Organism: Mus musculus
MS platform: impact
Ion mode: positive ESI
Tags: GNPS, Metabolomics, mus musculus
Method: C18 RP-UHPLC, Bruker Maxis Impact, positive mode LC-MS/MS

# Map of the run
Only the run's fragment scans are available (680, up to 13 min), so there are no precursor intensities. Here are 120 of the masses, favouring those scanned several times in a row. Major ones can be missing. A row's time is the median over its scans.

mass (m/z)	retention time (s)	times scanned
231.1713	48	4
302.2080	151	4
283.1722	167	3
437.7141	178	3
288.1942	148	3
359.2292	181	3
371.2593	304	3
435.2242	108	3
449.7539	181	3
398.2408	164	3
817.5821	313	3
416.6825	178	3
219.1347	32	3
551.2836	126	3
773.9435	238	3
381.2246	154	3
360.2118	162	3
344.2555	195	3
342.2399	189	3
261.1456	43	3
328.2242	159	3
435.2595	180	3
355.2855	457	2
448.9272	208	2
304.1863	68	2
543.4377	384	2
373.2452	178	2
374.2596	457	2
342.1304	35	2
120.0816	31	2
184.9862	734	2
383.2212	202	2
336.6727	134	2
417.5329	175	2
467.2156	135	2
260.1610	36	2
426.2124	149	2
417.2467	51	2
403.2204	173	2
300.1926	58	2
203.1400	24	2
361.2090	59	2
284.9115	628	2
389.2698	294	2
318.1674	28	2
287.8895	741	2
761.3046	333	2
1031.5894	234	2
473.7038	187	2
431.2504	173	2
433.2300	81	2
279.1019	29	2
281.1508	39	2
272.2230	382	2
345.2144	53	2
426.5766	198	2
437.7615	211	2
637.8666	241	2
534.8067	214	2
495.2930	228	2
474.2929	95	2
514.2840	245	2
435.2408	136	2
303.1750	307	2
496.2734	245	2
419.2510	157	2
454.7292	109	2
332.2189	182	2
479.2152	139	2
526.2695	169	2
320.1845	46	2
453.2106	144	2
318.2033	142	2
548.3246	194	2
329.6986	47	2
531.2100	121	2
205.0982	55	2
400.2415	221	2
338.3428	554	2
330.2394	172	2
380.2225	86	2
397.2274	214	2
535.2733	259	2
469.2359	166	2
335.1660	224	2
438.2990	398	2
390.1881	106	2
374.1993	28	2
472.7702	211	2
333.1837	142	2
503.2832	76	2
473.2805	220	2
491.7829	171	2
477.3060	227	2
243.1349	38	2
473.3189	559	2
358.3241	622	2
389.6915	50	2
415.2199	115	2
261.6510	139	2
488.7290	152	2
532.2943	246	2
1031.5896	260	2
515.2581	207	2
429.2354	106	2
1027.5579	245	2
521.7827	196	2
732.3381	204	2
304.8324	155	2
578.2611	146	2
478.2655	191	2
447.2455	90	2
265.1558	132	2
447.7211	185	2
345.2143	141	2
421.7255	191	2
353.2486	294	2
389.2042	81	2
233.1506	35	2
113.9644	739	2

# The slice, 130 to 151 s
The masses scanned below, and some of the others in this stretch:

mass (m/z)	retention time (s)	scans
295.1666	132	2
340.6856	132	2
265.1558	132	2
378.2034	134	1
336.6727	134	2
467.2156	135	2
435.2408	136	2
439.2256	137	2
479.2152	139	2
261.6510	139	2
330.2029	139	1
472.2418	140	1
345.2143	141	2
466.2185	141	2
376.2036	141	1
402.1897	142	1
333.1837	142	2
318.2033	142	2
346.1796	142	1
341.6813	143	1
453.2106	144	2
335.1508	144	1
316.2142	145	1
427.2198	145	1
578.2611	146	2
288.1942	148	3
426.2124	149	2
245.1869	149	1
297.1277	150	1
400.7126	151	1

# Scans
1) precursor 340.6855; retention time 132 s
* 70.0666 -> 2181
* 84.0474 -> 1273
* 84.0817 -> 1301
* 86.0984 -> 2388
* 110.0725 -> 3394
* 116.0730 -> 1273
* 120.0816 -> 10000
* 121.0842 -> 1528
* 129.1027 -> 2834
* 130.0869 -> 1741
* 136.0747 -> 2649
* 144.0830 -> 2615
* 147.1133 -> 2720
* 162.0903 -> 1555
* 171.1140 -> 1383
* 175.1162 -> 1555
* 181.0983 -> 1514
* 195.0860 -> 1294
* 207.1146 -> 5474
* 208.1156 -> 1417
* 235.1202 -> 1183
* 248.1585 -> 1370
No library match. No formula scored well. By mass alone: 130.0869 C6H12NO2+, 84.0817 C5H10N+.

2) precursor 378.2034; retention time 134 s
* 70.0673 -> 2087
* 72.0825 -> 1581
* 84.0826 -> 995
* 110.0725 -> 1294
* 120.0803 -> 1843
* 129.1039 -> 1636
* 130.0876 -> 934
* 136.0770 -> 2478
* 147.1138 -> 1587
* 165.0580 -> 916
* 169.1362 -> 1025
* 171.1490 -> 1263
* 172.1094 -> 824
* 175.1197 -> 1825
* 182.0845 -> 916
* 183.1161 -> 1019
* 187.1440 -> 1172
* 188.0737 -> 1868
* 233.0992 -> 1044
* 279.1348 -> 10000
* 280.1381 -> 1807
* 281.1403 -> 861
Composition C19H28N3O5+; not identified further. A better scan would help confirm this.

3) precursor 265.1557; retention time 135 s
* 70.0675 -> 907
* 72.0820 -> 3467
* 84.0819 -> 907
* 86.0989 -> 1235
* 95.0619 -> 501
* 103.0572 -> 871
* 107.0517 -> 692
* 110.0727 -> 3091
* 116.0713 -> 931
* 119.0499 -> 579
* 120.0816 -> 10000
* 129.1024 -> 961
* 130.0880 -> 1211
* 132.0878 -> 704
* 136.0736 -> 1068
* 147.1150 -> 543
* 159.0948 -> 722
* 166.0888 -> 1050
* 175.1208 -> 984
Tentatively Valylphenylalanine, CC(C)C(N)C(=O)NC(Cc1ccccc1)C(=O)O or a related isomer (C14H20N2O3, [M+H]+). A better scan would help confirm this.
Ranked candidates for C14H20N2O3 [M+H]+:
  Valylphenylalanine, CC(C)C(N)C(=O)NC(Cc1ccccc1)C(=O)O, p=0.22
  other, p=0.78
Fragment ions:
  119.0499 C8H7O+
  116.0713 C5H10NO2+
  84.0819 C5H10N+
  72.0820 C4H10N+

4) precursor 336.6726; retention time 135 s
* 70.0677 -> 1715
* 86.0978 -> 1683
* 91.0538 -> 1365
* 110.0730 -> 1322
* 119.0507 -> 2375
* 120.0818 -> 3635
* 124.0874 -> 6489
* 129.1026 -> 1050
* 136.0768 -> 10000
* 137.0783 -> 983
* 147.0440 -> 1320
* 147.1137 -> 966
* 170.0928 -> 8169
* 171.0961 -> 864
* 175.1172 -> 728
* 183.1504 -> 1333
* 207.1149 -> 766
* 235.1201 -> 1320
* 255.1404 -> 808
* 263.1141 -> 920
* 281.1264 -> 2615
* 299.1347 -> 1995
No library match. No formula scored well. By mass alone: 124.0874 C6H10N3+.

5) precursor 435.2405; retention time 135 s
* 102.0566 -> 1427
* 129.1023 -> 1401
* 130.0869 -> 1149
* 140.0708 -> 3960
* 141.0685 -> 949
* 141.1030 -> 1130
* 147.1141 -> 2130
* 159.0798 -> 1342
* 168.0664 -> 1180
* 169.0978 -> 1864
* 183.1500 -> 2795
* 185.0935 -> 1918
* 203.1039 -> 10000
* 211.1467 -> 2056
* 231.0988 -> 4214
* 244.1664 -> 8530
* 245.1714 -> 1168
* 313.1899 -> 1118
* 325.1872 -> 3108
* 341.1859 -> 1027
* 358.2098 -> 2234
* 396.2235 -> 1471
Probably not a sample metabolite as such: magnesium adduct ion, MgC15H38N3O8Na+.

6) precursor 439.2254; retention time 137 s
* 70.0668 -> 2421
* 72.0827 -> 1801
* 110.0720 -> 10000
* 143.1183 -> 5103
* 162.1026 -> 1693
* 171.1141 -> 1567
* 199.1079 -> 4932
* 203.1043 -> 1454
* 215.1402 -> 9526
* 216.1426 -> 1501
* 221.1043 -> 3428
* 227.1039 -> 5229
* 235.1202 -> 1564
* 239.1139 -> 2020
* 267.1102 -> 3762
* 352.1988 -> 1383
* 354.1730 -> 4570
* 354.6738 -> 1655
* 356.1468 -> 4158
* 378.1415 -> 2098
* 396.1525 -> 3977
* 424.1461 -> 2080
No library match. No formula scored well. By mass alone: 171.1141 C8H15N2O2+, 143.1183 C7H15N2O+, 110.0720 C5H8N3+.

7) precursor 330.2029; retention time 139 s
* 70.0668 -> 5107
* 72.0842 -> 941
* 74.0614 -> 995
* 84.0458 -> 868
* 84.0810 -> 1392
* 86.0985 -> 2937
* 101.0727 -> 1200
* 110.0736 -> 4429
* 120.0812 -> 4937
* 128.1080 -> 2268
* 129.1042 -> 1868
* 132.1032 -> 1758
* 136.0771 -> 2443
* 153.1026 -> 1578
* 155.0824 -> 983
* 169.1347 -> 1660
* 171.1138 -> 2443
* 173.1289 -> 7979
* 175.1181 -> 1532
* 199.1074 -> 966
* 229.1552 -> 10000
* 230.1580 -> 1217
Best ion formula, uncertain: C15H28N3O5+.
Fragment ions:
  229.1552 C11H21N2O3+
  173.1289 C8H17N2O2+
  171.1138 C8H15N2O2+
  169.1347 C9H17N2O+
  155.0824 C7H11N2O2+
  153.1026 C8H13N2O+
  132.1032 C6H14NO2+
  128.1080 C7H14NO+
  84.0810 C5H10N+
  84.0458 C4H6NO+

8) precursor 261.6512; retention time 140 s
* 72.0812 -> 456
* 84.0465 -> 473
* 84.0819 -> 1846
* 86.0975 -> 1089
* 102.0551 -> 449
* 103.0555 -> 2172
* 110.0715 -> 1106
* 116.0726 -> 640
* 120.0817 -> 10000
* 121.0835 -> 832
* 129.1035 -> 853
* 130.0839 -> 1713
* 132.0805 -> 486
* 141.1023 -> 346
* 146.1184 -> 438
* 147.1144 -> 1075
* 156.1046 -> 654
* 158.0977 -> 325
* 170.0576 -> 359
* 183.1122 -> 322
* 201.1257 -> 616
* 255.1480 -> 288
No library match. No formula scored well.

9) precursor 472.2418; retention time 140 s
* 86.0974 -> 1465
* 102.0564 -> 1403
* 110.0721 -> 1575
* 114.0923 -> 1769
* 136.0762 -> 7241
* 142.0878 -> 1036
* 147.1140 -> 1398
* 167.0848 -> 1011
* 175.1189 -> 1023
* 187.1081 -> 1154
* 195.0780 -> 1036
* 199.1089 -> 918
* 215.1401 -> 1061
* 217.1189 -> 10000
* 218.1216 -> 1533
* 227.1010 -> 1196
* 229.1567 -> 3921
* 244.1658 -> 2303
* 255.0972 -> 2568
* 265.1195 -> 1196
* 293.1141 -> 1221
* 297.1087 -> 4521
Ion C20H34N5O8+, likely [M+H]+ of C20H33N5O8; structure open.
Ranked candidates for C20H33N5O8 [M+H]+:
  CC(=O)NC(C(=O)NC(CC(N)=O)C(=O)N1CCCC1C(=O)NC(C(=O)O)C(C)O)C(C)C (in silico), p=0.17
  other, p=0.83
Fragment ions:
  297.1087 C13H17N2O6+
  293.1141 C14H17N2O5+
  265.1195 C13H17N2O4+
  244.1658 C11H22N3O3+
  229.1567 C11H21N2O3+
  217.1189 C9H17N2O4+
  215.1401 C10H19N2O3+
  199.1089 C9H15N2O3+
  195.0780 C9H11N2O3+
  187.1081 C8H15N2O3+
  175.1189 C6H15N4O2+
  147.1140 C6H15N2O2+
  142.0878 C7H12NO2+
  114.0923 C6H12NO+
  110.0721 C5H8N3+
  102.0564 C4H8NO2+
  86.0974 C5H12N+

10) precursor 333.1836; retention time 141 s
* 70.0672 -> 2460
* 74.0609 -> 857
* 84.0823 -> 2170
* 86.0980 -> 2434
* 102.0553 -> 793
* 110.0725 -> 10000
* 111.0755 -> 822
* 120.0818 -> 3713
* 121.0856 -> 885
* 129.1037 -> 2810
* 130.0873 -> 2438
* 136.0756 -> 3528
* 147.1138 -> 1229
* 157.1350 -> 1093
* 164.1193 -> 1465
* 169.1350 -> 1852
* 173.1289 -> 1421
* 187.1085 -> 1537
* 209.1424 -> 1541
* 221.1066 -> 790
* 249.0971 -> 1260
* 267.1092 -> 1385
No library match. No formula scored well. By mass alone: 169.1350 C9H17N2O+, 147.1138 C6H15N2O2+, 130.0873 C6H12NO2+, 102.0553 C4H8NO2+, 74.0609 C3H8NO+.

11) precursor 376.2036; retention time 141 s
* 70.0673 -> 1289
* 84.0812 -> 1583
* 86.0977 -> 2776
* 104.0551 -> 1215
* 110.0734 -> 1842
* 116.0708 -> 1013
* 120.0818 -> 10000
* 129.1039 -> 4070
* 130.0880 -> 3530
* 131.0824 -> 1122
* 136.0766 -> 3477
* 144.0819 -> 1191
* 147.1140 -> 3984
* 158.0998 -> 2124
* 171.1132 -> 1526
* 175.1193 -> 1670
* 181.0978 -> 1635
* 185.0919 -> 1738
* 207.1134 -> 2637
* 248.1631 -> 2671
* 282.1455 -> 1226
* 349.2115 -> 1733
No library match. No formula scored well. By mass alone: 147.1140 C6H15N2O2+, 144.0819 C10H10N+, 131.0824 C5H11N2O2+, 116.0708 C5H10NO2+, 84.0812 C5H10N+.

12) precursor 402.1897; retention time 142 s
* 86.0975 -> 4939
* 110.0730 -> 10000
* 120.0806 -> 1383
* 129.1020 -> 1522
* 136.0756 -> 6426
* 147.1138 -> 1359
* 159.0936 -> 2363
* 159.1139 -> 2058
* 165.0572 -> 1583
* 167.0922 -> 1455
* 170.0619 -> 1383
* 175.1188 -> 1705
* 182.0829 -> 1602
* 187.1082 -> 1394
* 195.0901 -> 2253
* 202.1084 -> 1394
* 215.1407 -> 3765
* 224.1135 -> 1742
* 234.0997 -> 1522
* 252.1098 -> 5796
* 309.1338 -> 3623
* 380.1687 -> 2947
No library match. No formula scored well. By mass alone: 159.1139 C7H15N2O2+, 147.1138 C6H15N2O2+, 86.0975 C5H12N+.

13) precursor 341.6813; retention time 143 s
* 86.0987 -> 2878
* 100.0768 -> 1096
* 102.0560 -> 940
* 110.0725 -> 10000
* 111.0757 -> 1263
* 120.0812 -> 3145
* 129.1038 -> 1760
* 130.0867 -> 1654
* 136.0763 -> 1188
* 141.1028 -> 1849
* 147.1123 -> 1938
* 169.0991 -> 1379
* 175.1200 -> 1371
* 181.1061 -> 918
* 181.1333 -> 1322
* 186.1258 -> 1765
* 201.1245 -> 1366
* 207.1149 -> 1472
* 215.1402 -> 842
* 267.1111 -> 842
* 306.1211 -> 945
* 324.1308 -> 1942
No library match. No formula scored well. By mass alone: 141.1028 C7H13N2O+, 130.0867 C6H12NO2+, 102.0560 C4H8NO2+, 100.0768 C5H10NO+.

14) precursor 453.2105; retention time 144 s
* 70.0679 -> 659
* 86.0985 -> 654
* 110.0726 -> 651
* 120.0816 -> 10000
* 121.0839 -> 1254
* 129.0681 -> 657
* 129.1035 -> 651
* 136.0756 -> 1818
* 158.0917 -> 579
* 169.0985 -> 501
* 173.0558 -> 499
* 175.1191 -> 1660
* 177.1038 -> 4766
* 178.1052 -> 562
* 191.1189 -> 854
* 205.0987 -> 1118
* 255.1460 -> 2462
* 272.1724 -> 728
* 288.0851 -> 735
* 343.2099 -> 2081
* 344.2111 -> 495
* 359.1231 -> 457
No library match. No formula scored well.

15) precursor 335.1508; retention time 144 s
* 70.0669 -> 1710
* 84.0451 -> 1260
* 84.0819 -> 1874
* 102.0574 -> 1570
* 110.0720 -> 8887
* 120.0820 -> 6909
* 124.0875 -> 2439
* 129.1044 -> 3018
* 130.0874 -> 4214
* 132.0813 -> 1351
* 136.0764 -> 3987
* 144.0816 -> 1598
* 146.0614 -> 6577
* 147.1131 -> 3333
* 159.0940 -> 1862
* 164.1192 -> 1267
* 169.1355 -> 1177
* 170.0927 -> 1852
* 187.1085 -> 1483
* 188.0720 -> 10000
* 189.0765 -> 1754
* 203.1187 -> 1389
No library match. Formula candidates: C19H19N4O2+ 0.25. By mass alone: 170.0927 C7H12N3O2+, 164.1192 C9H14N3+, 144.0816 C10H10N+, 132.0813 C9H10N+, 130.0874 C6H12NO2+, 124.0875 C6H10N3+, 110.0720 C5H8N3+, 84.0819 C5H10N+, 84.0451 C4H6NO+.

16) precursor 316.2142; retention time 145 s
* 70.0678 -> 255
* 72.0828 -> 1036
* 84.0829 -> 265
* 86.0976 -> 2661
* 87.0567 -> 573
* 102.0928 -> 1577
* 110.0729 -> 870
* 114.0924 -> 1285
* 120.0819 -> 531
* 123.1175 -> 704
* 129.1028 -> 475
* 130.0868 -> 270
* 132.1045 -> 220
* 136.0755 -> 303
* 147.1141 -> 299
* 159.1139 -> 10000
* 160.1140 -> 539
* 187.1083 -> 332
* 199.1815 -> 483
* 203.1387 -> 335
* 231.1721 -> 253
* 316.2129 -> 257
Best ion formula, uncertain: C16H30NO5+. A better scan would help confirm this. Much of the strong signal is not assigned to this ion.

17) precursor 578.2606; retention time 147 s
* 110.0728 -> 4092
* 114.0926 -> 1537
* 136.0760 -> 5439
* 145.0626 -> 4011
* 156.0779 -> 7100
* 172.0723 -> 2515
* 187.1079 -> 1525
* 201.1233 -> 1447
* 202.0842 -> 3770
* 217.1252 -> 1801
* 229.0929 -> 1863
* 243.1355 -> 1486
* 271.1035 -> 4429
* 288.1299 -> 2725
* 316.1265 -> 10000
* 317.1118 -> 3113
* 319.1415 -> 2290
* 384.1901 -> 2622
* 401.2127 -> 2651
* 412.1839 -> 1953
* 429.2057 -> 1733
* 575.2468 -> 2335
Ion C22H40N7O9S+, likely [M+H]+ of C22H39N7O9S; structure open. Class: Polypeptides. A better scan would help confirm this.
Fragment ions:
  384.1901 C16H26N5O6+
  316.1265 C11H18N5O6+
  229.0929 C7H17O8+
  187.1079 C8H15N2O3+
  172.0723 C6H10N3O3+
  156.0779 C6H10N3O2+
  114.0926 C6H12NO+

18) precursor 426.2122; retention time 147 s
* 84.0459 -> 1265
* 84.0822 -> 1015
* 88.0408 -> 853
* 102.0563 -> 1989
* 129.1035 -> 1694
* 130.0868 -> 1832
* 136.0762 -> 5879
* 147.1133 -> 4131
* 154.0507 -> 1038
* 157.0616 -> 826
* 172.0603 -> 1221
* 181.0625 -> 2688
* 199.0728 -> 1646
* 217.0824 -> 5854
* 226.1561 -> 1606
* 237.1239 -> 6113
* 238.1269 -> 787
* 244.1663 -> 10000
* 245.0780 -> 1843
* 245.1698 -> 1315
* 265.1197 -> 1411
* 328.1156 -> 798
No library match. No formula scored well. By mass alone: 157.0616 C6H9N2O3+, 154.0507 C7H8NO3+, 147.1133 C6H15N2O2+, 130.0868 C6H12NO2+.

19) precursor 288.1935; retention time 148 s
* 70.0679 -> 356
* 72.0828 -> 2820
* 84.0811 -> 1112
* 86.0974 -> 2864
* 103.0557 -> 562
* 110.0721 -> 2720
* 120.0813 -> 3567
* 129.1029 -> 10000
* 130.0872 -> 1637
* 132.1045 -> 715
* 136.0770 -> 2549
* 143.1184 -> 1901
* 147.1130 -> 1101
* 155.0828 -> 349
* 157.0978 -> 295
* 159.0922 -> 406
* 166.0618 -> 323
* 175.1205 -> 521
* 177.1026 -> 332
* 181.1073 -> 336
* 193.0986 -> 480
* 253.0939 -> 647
Ion C13H26N3O4+, likely [M+H]+ of C13H25N3O4; structure open.
Ranked candidates for C13H25N3O4 [M+H]+:
  Gly-Val-Ile, CCC(C)C(NC(=O)C(NC(=O)CN)C(C)C)C(=O)O, p=0.09
  Gly-Val-Leu, CC(C)CC(NC(=O)C(NC(=O)CN)C(C)C)C(=O)O, p=0.07
  other, p=0.84
Fragment ions:
  193.0986 C10H13N2O2+
  159.0922 C10H11N2+
  147.1130 C6H15N2O2+
  143.1184 C7H15N2O+
  130.0872 C6H12NO2+
  110.0721 C5H8N3+
  103.0557 C8H7+
  86.0974 C5H12N+
  84.0811 C5H10N+

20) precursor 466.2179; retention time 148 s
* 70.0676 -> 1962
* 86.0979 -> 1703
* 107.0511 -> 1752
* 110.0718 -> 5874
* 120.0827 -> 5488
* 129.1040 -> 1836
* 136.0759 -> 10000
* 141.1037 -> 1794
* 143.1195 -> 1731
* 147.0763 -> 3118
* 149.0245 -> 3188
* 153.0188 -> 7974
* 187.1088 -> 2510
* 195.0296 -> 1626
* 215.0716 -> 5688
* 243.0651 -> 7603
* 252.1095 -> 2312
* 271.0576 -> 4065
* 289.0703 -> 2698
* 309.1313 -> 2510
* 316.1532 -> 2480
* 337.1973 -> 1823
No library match. No formula scored well. By mass alone: 110.0718 C5H8N3+.

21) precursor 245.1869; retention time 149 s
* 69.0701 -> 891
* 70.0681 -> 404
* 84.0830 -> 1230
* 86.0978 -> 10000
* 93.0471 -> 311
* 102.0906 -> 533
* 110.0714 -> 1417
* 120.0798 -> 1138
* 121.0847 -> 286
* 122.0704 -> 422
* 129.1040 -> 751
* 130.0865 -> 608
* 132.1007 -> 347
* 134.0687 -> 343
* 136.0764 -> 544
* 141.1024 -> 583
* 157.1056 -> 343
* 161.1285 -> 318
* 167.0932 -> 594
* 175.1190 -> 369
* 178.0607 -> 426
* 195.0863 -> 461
Ion C12H25N2O3+, likely [M+H]+ of C12H24N2O3; structure open. Class: Carboxylic acids and derivatives. A better scan would help confirm this.
Fragment ions:
  141.1024 C7H13N2O+
  130.0865 C6H12NO2+
  86.0978 C5H12N+
  69.0701 C5H9+

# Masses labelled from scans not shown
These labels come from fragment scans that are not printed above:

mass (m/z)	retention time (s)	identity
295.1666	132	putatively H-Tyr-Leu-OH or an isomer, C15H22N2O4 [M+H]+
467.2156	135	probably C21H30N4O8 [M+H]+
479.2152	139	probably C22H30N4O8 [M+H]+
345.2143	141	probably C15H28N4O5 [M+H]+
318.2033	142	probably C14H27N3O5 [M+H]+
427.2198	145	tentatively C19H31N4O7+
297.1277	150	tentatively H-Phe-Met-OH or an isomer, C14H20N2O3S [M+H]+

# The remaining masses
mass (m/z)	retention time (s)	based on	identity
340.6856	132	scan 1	unknown
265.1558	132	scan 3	tentatively Valylphenylalanine or an isomer, C14H20N2O3 [M+H]+
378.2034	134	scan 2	probably C19H28N3O5+
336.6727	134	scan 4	unknown
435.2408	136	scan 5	probably a magnesium adduct ion
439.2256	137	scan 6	unknown
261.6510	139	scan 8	unknown
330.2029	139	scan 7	tentatively C15H28N3O5+
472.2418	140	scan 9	probably C20H33N5O8 [M+H]+
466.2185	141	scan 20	unknown
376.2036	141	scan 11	unknown
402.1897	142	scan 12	unknown
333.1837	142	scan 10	unknown
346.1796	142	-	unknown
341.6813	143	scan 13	unknown
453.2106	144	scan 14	unknown
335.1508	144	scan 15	unknown
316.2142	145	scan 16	tentatively C16H30NO5+ (the spectrum may be mixed)
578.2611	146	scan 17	probably C22H39N7O9S [M+H]+
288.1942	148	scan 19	probably C13H25N3O4 [M+H]+
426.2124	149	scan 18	unknown
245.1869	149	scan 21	probably C12H24N2O3 [M+H]+
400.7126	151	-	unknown